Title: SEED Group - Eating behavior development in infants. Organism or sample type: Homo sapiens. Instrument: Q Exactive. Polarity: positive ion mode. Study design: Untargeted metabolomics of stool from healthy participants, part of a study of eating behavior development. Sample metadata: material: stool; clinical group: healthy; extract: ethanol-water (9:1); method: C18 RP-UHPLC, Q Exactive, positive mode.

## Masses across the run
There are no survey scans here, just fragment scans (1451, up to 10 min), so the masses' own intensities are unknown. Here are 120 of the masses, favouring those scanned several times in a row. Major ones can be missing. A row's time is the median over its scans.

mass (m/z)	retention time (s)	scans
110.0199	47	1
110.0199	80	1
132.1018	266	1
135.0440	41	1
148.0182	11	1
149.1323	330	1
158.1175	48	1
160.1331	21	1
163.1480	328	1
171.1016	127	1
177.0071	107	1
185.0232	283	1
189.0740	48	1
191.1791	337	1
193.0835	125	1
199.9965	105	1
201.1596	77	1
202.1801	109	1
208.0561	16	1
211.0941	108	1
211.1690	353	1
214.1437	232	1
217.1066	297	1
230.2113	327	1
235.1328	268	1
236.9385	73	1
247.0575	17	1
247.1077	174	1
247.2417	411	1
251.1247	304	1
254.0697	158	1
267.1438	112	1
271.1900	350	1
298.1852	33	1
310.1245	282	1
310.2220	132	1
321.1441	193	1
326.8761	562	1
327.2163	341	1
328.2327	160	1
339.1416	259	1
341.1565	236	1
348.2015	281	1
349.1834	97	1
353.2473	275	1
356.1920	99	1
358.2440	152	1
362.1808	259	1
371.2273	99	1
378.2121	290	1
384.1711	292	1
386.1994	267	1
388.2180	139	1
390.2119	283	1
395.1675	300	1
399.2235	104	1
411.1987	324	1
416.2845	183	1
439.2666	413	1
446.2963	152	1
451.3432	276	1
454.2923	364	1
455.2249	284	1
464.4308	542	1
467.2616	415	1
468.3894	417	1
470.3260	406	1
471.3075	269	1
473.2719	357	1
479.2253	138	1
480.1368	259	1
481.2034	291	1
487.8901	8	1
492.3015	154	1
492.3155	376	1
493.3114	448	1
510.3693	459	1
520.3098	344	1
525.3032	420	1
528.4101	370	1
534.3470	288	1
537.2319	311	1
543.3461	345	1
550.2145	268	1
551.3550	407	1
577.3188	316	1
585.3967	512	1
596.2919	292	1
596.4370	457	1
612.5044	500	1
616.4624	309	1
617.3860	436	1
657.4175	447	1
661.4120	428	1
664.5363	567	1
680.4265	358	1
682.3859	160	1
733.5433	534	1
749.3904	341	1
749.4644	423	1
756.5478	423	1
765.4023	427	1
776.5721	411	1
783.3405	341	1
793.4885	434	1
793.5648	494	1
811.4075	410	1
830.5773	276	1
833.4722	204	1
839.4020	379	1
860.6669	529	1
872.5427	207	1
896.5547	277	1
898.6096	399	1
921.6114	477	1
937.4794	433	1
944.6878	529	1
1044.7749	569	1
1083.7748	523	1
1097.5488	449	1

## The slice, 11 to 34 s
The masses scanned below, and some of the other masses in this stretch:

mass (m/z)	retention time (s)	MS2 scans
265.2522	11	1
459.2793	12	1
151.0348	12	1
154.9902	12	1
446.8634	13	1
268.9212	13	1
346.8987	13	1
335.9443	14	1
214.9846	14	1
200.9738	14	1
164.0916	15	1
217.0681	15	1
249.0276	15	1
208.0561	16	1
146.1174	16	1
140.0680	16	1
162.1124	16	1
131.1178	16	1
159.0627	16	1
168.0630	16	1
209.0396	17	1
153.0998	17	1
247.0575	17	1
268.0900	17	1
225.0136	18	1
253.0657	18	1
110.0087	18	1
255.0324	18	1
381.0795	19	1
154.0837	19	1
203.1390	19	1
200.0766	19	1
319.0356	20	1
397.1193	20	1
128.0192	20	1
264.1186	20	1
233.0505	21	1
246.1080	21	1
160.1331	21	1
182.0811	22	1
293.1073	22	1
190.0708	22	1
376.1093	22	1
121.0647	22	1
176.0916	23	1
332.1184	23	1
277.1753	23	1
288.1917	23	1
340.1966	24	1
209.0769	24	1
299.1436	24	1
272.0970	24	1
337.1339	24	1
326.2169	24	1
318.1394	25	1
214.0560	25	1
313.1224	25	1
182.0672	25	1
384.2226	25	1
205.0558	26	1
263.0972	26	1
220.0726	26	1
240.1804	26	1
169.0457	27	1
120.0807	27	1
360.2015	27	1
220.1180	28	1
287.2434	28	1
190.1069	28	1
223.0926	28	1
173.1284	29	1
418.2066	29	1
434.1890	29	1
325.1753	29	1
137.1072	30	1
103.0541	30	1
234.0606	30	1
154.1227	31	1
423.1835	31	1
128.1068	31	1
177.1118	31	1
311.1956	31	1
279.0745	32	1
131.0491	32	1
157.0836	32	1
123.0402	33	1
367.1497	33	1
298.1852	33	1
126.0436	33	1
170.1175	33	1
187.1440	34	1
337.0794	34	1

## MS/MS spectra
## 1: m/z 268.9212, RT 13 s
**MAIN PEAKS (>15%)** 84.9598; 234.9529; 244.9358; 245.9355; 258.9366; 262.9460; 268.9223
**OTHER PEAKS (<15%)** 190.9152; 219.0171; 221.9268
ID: Likely inorganic or metal-containing ion. (p = 0.80)

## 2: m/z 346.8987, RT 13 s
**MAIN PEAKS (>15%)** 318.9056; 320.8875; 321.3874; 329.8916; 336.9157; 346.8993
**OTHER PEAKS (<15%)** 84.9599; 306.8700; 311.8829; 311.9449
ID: Likely inorganic or metal-containing ion. (p = 0.80)

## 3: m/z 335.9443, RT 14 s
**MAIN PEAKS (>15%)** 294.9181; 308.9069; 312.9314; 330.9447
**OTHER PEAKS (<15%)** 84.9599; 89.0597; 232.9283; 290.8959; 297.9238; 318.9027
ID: Likely inorganic or metal-containing ion. (p = 0.80)

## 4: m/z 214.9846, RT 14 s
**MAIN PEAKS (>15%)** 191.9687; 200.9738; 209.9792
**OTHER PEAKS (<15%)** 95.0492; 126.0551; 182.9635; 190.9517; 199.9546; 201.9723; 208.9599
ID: Unassigned.

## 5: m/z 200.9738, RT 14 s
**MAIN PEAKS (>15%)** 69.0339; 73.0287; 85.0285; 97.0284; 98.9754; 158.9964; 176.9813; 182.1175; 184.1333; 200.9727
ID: Not annotated.

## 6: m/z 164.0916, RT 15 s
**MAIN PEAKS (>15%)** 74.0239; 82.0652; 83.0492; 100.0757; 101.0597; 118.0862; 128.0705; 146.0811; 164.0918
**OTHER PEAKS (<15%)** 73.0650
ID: Likely formula C6H13NO4 ([M+H]+, ion C6H14NO4+). (p = 0.99). Class: Carboxylic acids and derivatives.
Assigned peaks:
- 164.0918 C6H14NO4+ precursor
- 146.0811 C6H12NO3+
- 128.0705 C6H10NO2+
- 118.0862 C5H12NO2+
- 101.0597 C5H9O2+
- 100.0757 C5H10NO+
- 83.0492 C5H7O+
- 82.0652 C5H8N+
- 74.0239 C2H4NO2+
- 73.0650 C4H9O+

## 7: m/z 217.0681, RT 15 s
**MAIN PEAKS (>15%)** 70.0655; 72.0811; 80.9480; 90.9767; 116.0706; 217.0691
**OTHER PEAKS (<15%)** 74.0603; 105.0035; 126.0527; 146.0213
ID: Low-mass fragments fit 74.0603 C3H8NO+, 70.0655 C4H8N+. Commonly read as 70.0655 (proline immonium), though other structures fit.

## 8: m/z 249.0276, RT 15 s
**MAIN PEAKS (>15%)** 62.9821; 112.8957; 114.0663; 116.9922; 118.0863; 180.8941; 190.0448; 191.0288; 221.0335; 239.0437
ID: Likely inorganic or metal-containing ion. A better scan would help confirm this. (p = 0.78)

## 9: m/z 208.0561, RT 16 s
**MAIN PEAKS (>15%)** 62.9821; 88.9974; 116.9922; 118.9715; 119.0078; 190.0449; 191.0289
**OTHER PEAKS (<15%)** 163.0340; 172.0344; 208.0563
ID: Elutes with scan 6, and together they fit one molecule, C6H13NO4, as [M+H]+ there and [M+2Na-H]+ here. Going by this scan only: Precursor loses NH3 to 191.0289, H2O to 190.0449, C3H9NO2 to 116.9922.

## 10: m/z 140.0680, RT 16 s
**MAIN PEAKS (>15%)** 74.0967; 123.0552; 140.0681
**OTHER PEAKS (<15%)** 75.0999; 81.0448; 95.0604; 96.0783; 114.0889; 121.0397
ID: Low-mass fragments fit 95.0604 C5H7N2+, 81.0448 C4H5N2+.

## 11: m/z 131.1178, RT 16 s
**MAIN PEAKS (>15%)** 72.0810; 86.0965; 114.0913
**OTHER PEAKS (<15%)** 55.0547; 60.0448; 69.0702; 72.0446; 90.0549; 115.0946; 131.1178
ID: Level 2: N-acetylputrescine | C6H14N2O | [M+H]+ | CC(=O)NCCCCN. Compound class: Organic acids and derivatives > Carboximidic acids and derivatives.
Assigned peaks:
- 131.1178 C6H15N2O+ precursor
- 114.0913 C6H12NO+
- 86.0965 C5H12N+
- 72.0810 C4H10N+
- 72.0446 C3H6NO+
- 60.0448 C2H6NO+
- 55.0547 C4H7+

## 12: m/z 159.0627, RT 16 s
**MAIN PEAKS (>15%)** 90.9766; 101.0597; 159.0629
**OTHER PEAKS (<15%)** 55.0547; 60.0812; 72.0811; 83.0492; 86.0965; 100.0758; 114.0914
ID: No annotation.

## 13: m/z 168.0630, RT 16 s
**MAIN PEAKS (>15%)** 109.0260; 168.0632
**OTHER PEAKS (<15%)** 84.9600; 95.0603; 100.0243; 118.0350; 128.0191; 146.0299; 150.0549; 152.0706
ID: Likely formula C6H11NO3 ([M+Na]+, ion C6H11NNaO3+). (p = 0.77).
Assigned peaks:
- 168.0632 C6H11NNaO3+ precursor
- 109.0260 C4H6NaO2+

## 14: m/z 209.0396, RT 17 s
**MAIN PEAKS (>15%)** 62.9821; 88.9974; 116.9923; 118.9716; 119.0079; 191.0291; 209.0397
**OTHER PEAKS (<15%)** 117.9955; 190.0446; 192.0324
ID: Precursor loses H2O to 191.0291, C6H10O4 to 62.9821. Ranked ion formulas (unconfirmed): C7H14O3PS+, score 0.21.

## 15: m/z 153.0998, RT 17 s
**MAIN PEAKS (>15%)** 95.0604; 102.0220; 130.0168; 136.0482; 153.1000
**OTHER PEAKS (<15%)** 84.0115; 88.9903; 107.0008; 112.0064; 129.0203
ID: Comes out with scan 11, and the two masses fit one molecule, C6H14N2O, as [M+H]+ there and [M+Na]+ here. That would make the ion C6H14N2NaO+.

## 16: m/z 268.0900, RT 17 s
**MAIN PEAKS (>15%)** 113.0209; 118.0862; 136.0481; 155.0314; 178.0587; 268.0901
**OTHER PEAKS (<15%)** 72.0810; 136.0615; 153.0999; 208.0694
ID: Likely formula C9H15N3O5 ([M+Na]+, ion C9H15N3NaO5+). (p = 0.96).
Assigned peaks:
- 268.0901 C9H15N3NaO5+ precursor
- 208.0694 C7H11N3NaO3+
- 178.0587 C6H9N3NaO2+
- 155.0314 C5H8NaO4+
- 153.0999 C6H14N2NaO+
- 136.0481 C4H7N3NaO+
- 118.0862 C5H12NO2+
- 113.0209 C3H6NaO3+
- 72.0810 C4H10N+
Chance of each structure for C9H15N3O5 [M+Na]+:
- NC1=NC(=O)N(C2OC(CO)C(O)C2O)CC1 0.21
- other 0.79

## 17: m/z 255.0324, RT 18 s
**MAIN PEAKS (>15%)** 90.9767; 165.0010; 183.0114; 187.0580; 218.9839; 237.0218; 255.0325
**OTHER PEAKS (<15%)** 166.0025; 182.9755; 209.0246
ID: Precursor loses H2O to 237.0218. Ranked ion formulas (unconfirmed): C11H11O5S+, score 0.22.

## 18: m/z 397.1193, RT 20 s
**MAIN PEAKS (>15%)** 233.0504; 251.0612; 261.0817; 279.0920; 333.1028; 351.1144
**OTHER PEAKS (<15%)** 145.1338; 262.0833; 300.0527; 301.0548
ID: Precursor loses CH2O2 to 351.1144, CH2O2 + H2O to 333.1028, C6H10O4 to 251.0612. Ranked ion formulas (unconfirmed): C21H18FN2O5+, score 0.57; C19H22N2NaO4S+, score 0.13. If right, neutral C21H17FN2O5, [M+H]+. If C21H18FN2O5+: fragments: 351.1144 C20H16FN2O3+, 333.1028 C20H14FN2O2+, 261.0817 C17H10FN2+.

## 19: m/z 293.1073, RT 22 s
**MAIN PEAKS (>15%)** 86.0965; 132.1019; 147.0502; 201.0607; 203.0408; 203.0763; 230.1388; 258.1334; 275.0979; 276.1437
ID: Precursor loses H2O to 275.0979, C6H10O4 to 147.0502. Low-mass fragments fit 86.0965 C5H12N+. Commonly read as 86.0965 (leucine or isoleucine immonium), though other structures fit.

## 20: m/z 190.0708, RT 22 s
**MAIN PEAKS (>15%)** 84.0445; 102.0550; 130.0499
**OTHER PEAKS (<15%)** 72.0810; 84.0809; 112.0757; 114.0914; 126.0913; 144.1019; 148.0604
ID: Likely formula C7H11NO5 ([M+H]+, ion C7H12NO5+). (p = 1.00). Class: Carboxylic acids and derivatives.
Assigned peaks:
- 148.0604 C5H10NO4+
- 130.0499 C5H8NO3+
- 112.0757 C6H10NO+
- 102.0550 C4H8NO2+
- 84.0809 C5H10N+
- 84.0445 C4H6NO+
- 72.0810 C4H10N+
Chance of each structure for C7H11NO5 [M+H]+:
- N-acetyl-dl-glutamic acid, CC(=O)NC(CCC(=O)O)C(=O)O 0.42
- other 0.58

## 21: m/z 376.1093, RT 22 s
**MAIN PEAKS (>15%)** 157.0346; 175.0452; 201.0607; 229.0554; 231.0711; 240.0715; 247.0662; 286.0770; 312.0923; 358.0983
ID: Precursor loses H2O to 358.0983, CH2O2 + H2O to 312.0923, C5H7NO3 to 247.0662.

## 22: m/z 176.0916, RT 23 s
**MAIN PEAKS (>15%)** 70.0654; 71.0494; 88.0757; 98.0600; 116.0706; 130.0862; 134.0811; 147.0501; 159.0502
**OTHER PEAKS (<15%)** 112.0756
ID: Likely formula C7H13NO4 ([M+H]+, ion C7H14NO4+). (p = 0.95).
Assigned peaks:
- 134.0811 C5H12NO3+
- 130.0862 C6H12NO2+
- 116.0706 C5H10NO2+
- 112.0756 C6H10NO+
- 98.0600 C5H8NO+
- 88.0757 C4H10NO+
- 71.0494 C4H7O+
- 70.0654 C4H8N+

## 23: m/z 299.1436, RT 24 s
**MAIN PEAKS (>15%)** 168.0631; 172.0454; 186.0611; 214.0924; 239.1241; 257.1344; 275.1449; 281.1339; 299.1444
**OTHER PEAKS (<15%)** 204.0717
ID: Precursor loses H2O to 281.1339, C2H2O to 257.1344.

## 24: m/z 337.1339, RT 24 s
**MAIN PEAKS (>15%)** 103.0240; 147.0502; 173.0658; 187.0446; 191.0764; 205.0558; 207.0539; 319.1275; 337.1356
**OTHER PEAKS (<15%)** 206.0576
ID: Precursor loses C6H10O4 to 191.0764.

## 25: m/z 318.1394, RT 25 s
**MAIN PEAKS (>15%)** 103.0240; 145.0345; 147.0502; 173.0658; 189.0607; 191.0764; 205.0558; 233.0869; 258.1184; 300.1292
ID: Precursor loses H2O to 300.1292, C2H4O2 to 258.1184.

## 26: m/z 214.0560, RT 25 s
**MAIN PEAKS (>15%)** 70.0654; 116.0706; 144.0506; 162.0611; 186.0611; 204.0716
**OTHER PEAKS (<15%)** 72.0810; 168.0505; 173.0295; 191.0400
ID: Precursor loses CO to 186.0611.

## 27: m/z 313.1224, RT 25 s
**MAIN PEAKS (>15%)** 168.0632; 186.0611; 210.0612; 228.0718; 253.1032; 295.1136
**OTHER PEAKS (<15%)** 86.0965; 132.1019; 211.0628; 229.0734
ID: Low-mass fragments fit 132.1019 C6H14NO2+, 86.0965 C5H12N+.

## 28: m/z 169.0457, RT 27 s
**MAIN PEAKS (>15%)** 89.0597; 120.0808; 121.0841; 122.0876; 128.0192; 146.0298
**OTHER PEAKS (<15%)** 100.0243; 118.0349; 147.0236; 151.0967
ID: Likely magnesium adduct ion: MgC5H9N2O3+. A better scan would help confirm this. (p = 0.91)

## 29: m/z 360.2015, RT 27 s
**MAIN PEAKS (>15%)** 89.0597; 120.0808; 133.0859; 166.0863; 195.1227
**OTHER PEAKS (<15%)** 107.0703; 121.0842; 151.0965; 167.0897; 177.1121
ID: Ranked ion formulas (unconfirmed): C17H30NO7+, score 0.89. If C17H30NO7+: assigned product ions: 195.1227 C8H19O5+, 166.0863 C9H12NO2+, 89.0597 C4H9O2+.

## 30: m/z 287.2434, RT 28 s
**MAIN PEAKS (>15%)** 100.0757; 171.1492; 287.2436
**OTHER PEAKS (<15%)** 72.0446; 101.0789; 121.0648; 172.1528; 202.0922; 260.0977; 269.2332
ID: Likely N1,N12-Diacetylspermine, CC(=O)NCCCNCCCCNCCCNC(C)=O (C14H30N4O2, [M+H]+). (p = 0.73).
Assigned peaks:
- 287.2436 C14H31N4O2+ precursor
- 171.1492 C9H19N2O+
- 100.0757 C5H10NO+
Chance of each structure for C14H30N4O2 [M+H]+:
- N1,N12-Diacetylspermine, CC(=O)NCCCNCCCCNCCCNC(C)=O 0.73
- other 0.27

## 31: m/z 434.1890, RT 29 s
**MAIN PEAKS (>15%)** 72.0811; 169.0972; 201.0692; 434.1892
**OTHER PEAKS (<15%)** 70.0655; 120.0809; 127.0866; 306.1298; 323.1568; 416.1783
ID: Likely formula C17H31N5O4S2 ([M+H]+, ion C17H32N5O4S2+). (p = 0.87). Class: Carboxylic acids and derivatives.
Assigned peaks:
- 434.1892 C17H32N5O4S2+ precursor
- 416.1783 C17H30N5O3S2+
- 323.1568 C12H27N4O2S2+
- 306.1298 C12H24N3O2S2+
- 169.0972 C8H13N2O2+
- 127.0866 C6H11N2O+
- 120.0809 C8H10N+
- 72.0811 C4H10N+
- 70.0655 C4H8N+

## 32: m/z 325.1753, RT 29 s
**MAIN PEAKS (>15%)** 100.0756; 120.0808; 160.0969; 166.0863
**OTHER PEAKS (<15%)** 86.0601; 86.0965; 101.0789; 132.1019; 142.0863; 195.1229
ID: Likely formula C16H24N2O5 ([M+H]+, ion C16H25N2O5+). A better scan would help confirm this. (p = 0.73).
Assigned peaks:
- 166.0863 C9H12NO2+
- 160.0969 C7H14NO3+
- 142.0863 C7H12NO2+
- 120.0808 C8H10N+
- 100.0756 C5H10NO+
- 86.0601 C4H8NO+

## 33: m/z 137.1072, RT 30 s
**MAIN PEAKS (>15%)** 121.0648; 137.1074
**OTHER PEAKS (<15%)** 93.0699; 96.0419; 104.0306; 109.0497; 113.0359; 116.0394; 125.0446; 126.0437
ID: Ion formula probably C8H13N2+.

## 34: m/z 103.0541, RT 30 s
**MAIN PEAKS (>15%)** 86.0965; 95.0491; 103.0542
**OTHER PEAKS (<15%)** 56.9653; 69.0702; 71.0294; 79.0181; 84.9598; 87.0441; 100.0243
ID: Unassigned.

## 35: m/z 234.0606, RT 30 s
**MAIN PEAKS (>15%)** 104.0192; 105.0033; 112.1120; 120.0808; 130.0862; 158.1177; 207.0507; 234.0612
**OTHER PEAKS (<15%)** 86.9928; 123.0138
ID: Precursor loses HCN to 207.0507. Low-mass fragments fit 130.0862 C6H12NO2+.

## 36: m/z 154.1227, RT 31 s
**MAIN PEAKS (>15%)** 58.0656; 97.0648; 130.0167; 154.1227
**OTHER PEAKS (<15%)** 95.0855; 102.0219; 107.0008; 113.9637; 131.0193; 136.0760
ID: Ion formula C9H16NO+; adduct and structure open. (p = 0.96).
Assigned peaks:
- 154.1227 C9H16NO+ precursor
- 97.0648 C6H9O+
- 95.0855 C7H11+
- 58.0656 C3H8N+

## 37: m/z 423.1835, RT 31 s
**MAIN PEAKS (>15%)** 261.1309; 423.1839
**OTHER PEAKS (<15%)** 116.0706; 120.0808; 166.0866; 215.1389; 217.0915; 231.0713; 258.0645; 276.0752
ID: Precursor loses C6H10O5 to 261.1309. Low-mass fragments fit 120.0808 C8H10N+, 116.0706 C5H10NO2+.

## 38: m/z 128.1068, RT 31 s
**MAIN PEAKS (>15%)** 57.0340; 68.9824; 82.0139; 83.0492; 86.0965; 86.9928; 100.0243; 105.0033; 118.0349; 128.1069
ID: Ion formula probably C7H14NO+. May be an in-source fragment. Some main peaks are unassigned, so the spectrum may be mixed.

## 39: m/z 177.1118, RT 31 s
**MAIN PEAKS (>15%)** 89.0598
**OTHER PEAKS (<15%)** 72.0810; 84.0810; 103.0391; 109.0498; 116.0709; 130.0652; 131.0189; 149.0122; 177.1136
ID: Ion formula C8H17O4+; adduct and structure open. (p = 0.98).
Assigned peaks:
- 177.1136 C8H17O4+ precursor
- 109.0498 C3H9O4+
- 103.0391 C4H7O3+
- 89.0598 C4H9O2+

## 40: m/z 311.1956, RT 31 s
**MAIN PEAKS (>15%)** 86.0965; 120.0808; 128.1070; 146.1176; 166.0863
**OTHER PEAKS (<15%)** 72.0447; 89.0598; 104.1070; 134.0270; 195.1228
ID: Ion formula probably C16H27N2O4+. The call may need more than this one scan. (p = 0.63).
Assigned peaks:
- 166.0863 C9H12NO2+
- 146.1176 C7H16NO2+
- 128.1070 C7H14NO+
- 120.0808 C8H10N+
- 104.1070 C5H14NO+
- 86.0965 C5H12N+
- 72.0447 C3H6NO+

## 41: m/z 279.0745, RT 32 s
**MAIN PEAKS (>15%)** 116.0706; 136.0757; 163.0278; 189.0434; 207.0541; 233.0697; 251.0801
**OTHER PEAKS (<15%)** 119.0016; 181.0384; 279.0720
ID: Likely metal adduct ion. (p = 0.60)

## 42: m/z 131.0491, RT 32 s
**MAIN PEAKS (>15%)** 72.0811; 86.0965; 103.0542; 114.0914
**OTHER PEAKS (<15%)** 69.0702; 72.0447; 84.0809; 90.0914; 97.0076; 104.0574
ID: Precursor loses CO to 103.0542. Low-mass fragments fit 103.0542 C8H7+, 84.0809 C5H10N+, 69.0702 C5H9+.

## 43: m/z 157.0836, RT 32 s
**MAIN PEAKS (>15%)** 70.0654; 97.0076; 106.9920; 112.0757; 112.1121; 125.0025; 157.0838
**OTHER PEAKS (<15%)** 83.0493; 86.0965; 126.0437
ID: Low-mass fragments fit 112.0757 C6H10NO+, 83.0493 C5H7O+.

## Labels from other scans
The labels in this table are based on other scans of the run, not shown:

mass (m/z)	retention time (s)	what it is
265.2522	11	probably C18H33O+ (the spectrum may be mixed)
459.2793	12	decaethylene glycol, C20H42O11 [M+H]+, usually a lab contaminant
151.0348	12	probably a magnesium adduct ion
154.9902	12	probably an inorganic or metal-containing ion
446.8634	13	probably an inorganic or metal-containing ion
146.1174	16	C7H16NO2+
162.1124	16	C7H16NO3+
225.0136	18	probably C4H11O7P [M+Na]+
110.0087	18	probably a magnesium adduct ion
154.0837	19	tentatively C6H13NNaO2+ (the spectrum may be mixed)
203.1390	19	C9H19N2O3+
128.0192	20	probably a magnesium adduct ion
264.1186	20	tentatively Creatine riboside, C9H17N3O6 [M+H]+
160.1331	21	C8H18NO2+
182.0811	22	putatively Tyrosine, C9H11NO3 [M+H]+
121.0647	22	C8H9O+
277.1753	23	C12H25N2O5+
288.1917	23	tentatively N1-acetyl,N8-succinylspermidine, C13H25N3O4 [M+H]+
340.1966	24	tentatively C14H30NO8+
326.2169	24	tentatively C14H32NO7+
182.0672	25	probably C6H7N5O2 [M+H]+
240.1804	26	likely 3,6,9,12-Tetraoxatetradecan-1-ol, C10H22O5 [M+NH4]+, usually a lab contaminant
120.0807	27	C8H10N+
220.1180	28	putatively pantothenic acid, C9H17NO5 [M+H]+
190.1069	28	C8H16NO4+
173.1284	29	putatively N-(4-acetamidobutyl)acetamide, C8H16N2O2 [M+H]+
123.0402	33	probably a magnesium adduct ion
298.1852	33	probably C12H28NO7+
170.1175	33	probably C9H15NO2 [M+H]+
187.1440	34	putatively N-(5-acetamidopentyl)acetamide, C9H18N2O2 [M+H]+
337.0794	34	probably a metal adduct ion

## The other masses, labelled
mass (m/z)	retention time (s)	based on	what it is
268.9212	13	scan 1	probably an inorganic or metal-containing ion
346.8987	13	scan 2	probably an inorganic or metal-containing ion
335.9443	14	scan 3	probably an inorganic or metal-containing ion
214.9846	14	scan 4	unknown
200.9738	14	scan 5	unknown
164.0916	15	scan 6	probably C6H13NO4 [M+H]+
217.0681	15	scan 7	unknown
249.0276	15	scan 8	probably an inorganic or metal-containing ion
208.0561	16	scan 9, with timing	probably [M+2Na-H]+ of the molecule that gives 164.0916 (C6H13NO4)
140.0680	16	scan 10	unknown
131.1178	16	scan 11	putatively N-acetylputrescine, C6H14N2O [M+H]+
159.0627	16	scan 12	unknown
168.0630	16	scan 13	probably C6H11NO3 [M+Na]+
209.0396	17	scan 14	unknown
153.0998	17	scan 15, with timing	probably [M+Na]+ of the molecule that gives 131.1178 (putatively N-acetylputrescine)
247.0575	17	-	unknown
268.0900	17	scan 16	probably C9H15N3O5 [M+Na]+
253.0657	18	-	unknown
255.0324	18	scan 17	unknown
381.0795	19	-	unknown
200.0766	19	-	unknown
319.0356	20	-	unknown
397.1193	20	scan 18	unknown
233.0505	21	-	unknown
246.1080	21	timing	probably [M+H]+ of the molecule that gives 268.0900 (C9H15N3O5)
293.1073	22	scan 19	unknown
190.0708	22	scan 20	probably C7H11NO5 [M+H]+
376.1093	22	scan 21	unknown
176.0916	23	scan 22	probably C7H13NO4 [M+H]+
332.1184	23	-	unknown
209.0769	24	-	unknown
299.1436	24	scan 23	unknown
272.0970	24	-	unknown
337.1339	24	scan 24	unknown
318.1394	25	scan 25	unknown
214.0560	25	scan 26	unknown
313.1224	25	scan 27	unknown
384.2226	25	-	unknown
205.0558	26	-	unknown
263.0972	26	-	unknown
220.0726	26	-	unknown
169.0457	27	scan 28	probably a magnesium adduct ion
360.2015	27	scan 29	unknown
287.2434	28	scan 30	likely N1,N12-Diacetylspermine, C14H30N4O2 [M+H]+
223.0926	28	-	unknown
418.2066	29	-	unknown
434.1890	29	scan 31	probably C17H31N5O4S2 [M+H]+
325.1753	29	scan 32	probably C16H24N2O5 [M+H]+
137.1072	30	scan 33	tentatively C8H13N2+
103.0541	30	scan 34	unknown
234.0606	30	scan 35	unknown
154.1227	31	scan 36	C9H16NO+
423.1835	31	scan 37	unknown
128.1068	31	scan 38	tentatively C7H14NO+ (the spectrum may be mixed)
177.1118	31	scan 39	C8H17O4+
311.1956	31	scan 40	tentatively C16H27N2O4+
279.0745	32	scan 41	probably a metal adduct ion
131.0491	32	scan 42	unknown
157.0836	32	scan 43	unknown
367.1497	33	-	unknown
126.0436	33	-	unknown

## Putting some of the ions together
- At 15 s, 2 masses probably come from one molecule, C6H13NO4: 164.0916 [M+H]+ and 208.0561 [M+2Na-H]+.
- At 16 s, 2 masses probably come from one molecule, putatively N-acetylputrescine (C6H14N2O): 131.1178 [M+H]+ and 153.0998 [M+Na]+.
- At 17 s, 2 masses probably come from one molecule, C9H15N3O5: 268.0900 [M+Na]+ and 246.1080 [M+H]+.